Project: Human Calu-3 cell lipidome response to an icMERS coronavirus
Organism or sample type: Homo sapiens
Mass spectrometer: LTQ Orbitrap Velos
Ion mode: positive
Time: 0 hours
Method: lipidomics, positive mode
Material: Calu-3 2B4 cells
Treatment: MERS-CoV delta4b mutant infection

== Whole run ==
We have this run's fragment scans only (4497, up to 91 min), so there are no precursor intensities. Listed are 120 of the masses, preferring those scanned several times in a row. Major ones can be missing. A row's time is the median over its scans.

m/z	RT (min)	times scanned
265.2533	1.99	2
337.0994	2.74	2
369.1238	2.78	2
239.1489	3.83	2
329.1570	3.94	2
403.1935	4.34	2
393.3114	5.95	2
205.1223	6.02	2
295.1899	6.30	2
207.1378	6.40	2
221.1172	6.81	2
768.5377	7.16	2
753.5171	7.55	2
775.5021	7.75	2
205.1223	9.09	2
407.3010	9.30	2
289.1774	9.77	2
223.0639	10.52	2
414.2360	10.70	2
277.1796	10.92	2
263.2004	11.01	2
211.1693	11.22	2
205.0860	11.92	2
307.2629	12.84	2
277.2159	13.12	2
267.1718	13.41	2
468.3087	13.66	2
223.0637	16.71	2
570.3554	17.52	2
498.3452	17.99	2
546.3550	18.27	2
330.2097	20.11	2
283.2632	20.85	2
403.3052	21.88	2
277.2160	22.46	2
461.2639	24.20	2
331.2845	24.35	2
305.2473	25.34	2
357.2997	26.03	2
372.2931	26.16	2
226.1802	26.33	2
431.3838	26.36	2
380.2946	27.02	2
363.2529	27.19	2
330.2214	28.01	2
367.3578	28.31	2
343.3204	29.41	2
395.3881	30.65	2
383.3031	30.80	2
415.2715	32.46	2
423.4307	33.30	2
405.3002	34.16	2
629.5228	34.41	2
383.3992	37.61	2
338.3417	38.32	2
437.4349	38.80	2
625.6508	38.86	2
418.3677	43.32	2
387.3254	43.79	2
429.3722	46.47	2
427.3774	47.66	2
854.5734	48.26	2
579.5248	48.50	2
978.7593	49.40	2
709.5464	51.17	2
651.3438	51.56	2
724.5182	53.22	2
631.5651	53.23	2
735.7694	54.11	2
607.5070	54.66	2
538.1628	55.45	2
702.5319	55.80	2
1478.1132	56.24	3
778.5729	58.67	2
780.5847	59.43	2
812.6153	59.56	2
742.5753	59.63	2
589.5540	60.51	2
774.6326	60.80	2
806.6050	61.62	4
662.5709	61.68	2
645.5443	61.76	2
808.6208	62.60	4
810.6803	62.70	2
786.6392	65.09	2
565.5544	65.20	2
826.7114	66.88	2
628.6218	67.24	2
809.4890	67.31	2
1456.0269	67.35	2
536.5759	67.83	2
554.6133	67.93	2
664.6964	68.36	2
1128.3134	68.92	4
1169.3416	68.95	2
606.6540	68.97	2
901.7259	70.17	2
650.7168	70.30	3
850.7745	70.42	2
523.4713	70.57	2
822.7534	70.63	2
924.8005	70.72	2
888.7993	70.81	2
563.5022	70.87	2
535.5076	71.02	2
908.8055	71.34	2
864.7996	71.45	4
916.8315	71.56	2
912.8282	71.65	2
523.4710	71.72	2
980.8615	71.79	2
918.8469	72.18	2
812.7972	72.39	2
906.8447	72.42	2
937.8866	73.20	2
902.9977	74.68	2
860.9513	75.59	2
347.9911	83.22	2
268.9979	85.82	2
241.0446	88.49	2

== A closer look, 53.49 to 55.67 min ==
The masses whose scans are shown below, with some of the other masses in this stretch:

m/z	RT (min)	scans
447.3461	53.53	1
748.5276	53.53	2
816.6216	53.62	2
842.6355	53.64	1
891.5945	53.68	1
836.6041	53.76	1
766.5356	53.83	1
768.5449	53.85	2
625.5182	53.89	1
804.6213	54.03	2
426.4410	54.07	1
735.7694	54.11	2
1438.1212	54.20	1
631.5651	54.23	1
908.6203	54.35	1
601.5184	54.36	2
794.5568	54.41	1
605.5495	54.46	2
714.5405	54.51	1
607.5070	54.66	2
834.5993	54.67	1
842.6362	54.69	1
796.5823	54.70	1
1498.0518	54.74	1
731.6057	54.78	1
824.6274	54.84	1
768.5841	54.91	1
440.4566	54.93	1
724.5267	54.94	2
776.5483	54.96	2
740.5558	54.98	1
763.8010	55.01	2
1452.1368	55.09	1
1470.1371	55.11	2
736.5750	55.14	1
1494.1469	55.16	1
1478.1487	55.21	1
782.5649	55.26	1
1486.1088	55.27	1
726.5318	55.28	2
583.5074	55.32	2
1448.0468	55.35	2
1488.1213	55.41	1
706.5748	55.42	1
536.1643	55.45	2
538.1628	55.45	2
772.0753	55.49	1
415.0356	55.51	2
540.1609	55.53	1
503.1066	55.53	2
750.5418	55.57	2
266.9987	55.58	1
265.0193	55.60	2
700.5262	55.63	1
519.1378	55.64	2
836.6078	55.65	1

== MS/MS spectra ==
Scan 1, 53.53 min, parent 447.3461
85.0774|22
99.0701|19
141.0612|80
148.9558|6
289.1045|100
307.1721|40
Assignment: Best ion formula, uncertain: C28H47O4+. A better scan would help confirm this. Some main peaks are unassigned, so the spectrum may be mixed.

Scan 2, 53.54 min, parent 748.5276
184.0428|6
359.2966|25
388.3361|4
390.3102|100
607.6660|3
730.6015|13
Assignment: Best ion formula, uncertain: C43H75NO7P+. A better scan would help confirm this.

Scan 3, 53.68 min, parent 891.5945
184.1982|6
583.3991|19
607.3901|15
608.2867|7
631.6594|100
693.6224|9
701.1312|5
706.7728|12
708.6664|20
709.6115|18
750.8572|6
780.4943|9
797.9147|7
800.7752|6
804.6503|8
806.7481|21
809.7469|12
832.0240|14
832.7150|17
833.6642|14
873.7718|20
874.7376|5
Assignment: Best ion formula, uncertain: C47H88O13P+. This ion alone may not settle the call. Some main peaks are unassigned, so the spectrum may be mixed.

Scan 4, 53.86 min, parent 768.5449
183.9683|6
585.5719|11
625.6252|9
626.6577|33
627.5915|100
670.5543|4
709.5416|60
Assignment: Composition C43H77NO8P+; not identified further. What was isolated is the M+2 isotope of that ion.

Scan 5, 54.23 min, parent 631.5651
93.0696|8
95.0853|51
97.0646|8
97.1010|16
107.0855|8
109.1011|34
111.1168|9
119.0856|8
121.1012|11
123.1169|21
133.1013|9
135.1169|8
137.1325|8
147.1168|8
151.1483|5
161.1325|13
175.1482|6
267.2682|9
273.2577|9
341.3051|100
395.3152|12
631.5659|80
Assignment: C41H75O4+; most likely C41H76O5 as [M+H-H2O]+. No structure assigned. Likely class: Glycerolipids.
Peaks: 631.5659 C41H75O4+ precursor; 395.3152 C24H43O4+; 341.3051 C21H41O3+; 273.2577 C20H33+; 267.2682 C18H35O+; 175.1482 C13H19+; 161.1325 C12H17+; 151.1483 C11H19+; 147.1168 C11H15+; 137.1325 C10H17+; 135.1169 C10H15+; 133.1013 C10H13+; 123.1169 C9H15+; 121.1012 C9H13+; 119.0856 C9H11+; 111.1168 C8H15+; 109.1011 C8H13+; 107.0855 C8H11+; 97.1010 C7H13+; 97.0646 C6H9O+; 95.0853 C7H11+; 93.0696 C7H9+

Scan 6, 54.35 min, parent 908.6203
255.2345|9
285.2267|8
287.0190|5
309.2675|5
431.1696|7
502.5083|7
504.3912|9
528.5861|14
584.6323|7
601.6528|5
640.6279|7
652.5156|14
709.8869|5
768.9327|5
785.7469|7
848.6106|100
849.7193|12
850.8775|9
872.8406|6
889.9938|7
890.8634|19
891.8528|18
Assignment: Best ion formula, uncertain: C47H91NO13P+. A better scan would help confirm this.

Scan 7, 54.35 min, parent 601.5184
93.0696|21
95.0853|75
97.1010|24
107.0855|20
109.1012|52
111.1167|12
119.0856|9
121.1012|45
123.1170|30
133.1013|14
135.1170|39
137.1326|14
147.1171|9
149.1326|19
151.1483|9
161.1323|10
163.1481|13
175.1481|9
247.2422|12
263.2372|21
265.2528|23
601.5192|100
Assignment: C39H69O4+; most likely C39H70O5 as [M+H-H2O]+. No structure assigned.
Peaks: 601.5192 C39H69O4+ precursor; 265.2528 C18H33O+; 263.2372 C18H31O+; 247.2422 C18H31+; 175.1481 C13H19+; 163.1481 C12H19+; 161.1323 C12H17+; 151.1483 C11H19+; 149.1326 C11H17+; 147.1171 C11H15+; 137.1326 C10H17+; 135.1170 C10H15+; 133.1013 C10H13+; 123.1170 C9H15+; 121.1012 C9H13+; 119.0856 C9H11+; 111.1167 C8H15+; 109.1012 C8H13+; 107.0855 C8H11+; 97.1010 C7H13+; 95.0853 C7H11+; 93.0696 C7H9+

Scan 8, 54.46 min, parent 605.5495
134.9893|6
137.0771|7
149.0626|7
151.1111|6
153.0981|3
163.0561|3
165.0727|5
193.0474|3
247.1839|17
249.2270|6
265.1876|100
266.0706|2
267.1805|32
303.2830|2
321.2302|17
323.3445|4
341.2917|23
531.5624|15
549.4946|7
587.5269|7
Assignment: Composition C39H73O4+; not identified further. A better scan would help confirm this. Some main peaks are unassigned, so the spectrum may be mixed.

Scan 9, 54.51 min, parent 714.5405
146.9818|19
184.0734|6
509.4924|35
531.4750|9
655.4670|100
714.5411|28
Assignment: Likely the lipid PC O-30:0 (C38H78NO7P, [M+Na]+).
Peaks: 714.5411 C38H78NNaO7P+ precursor; 655.4670 C35H69NaO7P+ (loss of C3H9N); 509.4924 C33H65O3+; 146.9818 C2H5NaO4P+

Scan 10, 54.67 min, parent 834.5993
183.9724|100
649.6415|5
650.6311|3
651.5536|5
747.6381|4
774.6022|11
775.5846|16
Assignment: Best ion formula, uncertain: C48H85NO8P+. A better scan would help confirm this. Some main peaks are unassigned, so the spectrum may be mixed.

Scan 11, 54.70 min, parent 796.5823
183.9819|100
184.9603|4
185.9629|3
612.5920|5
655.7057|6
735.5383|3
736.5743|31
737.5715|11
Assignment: Best ion formula, uncertain: C45H83NO8P+. A better scan would help confirm this. Some main peaks are unassigned, so the spectrum may be mixed.

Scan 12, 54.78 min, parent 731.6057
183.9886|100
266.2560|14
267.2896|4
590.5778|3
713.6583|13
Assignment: Composition C41H84N2O6P+; not identified further. A better scan would help confirm this.

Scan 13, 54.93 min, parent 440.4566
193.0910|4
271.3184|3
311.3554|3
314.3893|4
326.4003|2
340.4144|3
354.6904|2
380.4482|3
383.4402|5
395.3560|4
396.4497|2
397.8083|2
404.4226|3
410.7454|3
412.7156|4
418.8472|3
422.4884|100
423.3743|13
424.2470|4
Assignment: Best ion formula, uncertain: C27H58N3O+. A better scan would help confirm this. Some main peaks are unassigned, so the spectrum may be mixed.

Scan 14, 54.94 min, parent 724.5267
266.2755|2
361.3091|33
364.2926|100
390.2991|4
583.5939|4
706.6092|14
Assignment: Best ion formula, uncertain: C41H75NO7P+. A better scan would help confirm this. Some main peaks are unassigned, so the spectrum may be mixed.

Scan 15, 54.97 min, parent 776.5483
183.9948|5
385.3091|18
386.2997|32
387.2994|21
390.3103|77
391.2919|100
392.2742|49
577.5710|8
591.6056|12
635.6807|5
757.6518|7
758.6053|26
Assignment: Best ion formula, uncertain: C45H77NO7P+. What was isolated is the M+2 isotope of that ion.

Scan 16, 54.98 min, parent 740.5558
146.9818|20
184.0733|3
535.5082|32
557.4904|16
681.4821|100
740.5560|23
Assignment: A weak lead: PC O-32:1, C40H80NO7P, [M+Na]+.
Peaks: 740.5560 C40H80NNaO7P+ precursor; 681.4821 C37H71NaO7P+ (loss of C3H9N); 146.9818 C2H5NaO4P+

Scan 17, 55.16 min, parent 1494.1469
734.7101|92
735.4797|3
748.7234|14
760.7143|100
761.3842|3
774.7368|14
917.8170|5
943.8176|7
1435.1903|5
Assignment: Best ion formula, uncertain: C80H164N2NaO16P2+. This ion alone may not settle the call. Some main peaks are unassigned, so the spectrum may be mixed.

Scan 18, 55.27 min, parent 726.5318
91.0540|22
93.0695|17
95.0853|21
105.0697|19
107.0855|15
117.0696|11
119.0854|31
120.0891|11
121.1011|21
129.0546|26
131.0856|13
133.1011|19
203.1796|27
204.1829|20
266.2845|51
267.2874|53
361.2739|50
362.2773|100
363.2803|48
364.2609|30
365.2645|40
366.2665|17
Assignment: Best ion formula, uncertain: C41H75NO7P+. What was isolated is the M+2 isotope of that ion.

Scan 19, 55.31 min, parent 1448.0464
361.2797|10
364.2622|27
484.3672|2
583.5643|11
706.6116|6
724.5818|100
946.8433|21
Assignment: Composition C82H149N2O14P2+; not identified further. This ion alone may not settle the call. Some main peaks are unassigned, so the spectrum may be mixed.

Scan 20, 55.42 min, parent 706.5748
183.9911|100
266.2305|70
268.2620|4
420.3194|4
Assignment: Best ion formula, uncertain: C39H81NO7P+. A better scan would help confirm this.

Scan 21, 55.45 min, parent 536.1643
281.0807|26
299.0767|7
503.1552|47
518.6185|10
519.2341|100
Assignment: Reads as siloxane background ion. A better scan would help confirm this.

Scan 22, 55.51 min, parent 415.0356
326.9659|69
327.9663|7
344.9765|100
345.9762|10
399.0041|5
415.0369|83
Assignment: Reads as inorganic or metal-containing ion.

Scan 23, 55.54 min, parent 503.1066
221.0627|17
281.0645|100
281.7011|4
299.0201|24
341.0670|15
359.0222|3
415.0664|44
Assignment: Reads as siloxane background ion. A better scan would help confirm this.

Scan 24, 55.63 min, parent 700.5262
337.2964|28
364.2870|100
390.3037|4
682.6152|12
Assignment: Best ion formula, uncertain: C39H75NO7P+. A better scan would help confirm this.

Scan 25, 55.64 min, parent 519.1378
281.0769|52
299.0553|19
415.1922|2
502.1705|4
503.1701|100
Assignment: Reads as siloxane background ion. A better scan would help confirm this.

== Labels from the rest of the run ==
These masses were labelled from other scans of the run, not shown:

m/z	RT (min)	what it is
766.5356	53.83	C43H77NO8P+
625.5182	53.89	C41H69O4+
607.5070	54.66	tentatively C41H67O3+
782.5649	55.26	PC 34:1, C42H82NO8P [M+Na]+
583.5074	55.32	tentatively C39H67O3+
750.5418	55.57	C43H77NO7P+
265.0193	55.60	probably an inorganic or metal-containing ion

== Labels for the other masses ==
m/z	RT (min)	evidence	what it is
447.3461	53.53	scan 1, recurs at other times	tentatively C28H47O4+ (the spectrum may be mixed) (perhaps background, or a peak's tail)
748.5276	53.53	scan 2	tentatively C43H75NO7P+
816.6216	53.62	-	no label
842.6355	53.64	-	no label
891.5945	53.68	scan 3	tentatively C47H88O13P+ (the spectrum may be mixed)
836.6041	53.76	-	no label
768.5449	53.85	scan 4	perhaps an isotope peak of C43H77NO8P+
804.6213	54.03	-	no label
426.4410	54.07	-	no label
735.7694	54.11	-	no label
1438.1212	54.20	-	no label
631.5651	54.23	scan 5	probably C41H76O5 [M+H-H2O]+
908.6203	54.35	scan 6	tentatively C47H91NO13P+
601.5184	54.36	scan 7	probably C39H70O5 [M+H-H2O]+
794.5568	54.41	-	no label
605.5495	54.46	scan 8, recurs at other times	probably C39H73O4+ (the spectrum may be mixed) (perhaps background, or a peak's tail)
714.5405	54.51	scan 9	likely PC O-30:0, C38H78NO7P [M+Na]+
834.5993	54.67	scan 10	tentatively C48H85NO8P+ (the spectrum may be mixed)
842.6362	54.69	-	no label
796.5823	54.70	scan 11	tentatively C45H83NO8P+ (the spectrum may be mixed)
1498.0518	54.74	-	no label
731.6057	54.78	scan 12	probably C41H84N2O6P+
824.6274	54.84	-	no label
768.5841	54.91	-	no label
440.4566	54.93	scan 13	tentatively C27H58N3O+ (the spectrum may be mixed)
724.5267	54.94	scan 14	tentatively C41H75NO7P+ (the spectrum may be mixed)
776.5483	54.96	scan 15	perhaps an isotope peak of C45H77NO7P+
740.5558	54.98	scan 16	tentatively PC O-32:1, C40H80NO7P [M+Na]+
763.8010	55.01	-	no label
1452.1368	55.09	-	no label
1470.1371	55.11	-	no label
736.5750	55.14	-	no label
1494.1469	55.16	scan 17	tentatively C80H164N2NaO16P2+ (the spectrum may be mixed)
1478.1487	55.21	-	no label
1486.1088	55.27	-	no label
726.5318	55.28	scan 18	perhaps an isotope peak of C41H75NO7P+
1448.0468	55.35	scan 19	probably C82H149N2O14P2+ (the spectrum may be mixed)
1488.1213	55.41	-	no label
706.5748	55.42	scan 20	tentatively C39H81NO7P+
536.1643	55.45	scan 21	probably a siloxane background ion
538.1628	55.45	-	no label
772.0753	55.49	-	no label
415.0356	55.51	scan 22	probably an inorganic or metal-containing ion
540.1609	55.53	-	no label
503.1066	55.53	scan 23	probably a siloxane background ion
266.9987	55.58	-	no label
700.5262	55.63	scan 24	tentatively C39H75NO7P+
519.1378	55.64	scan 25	probably a siloxane background ion
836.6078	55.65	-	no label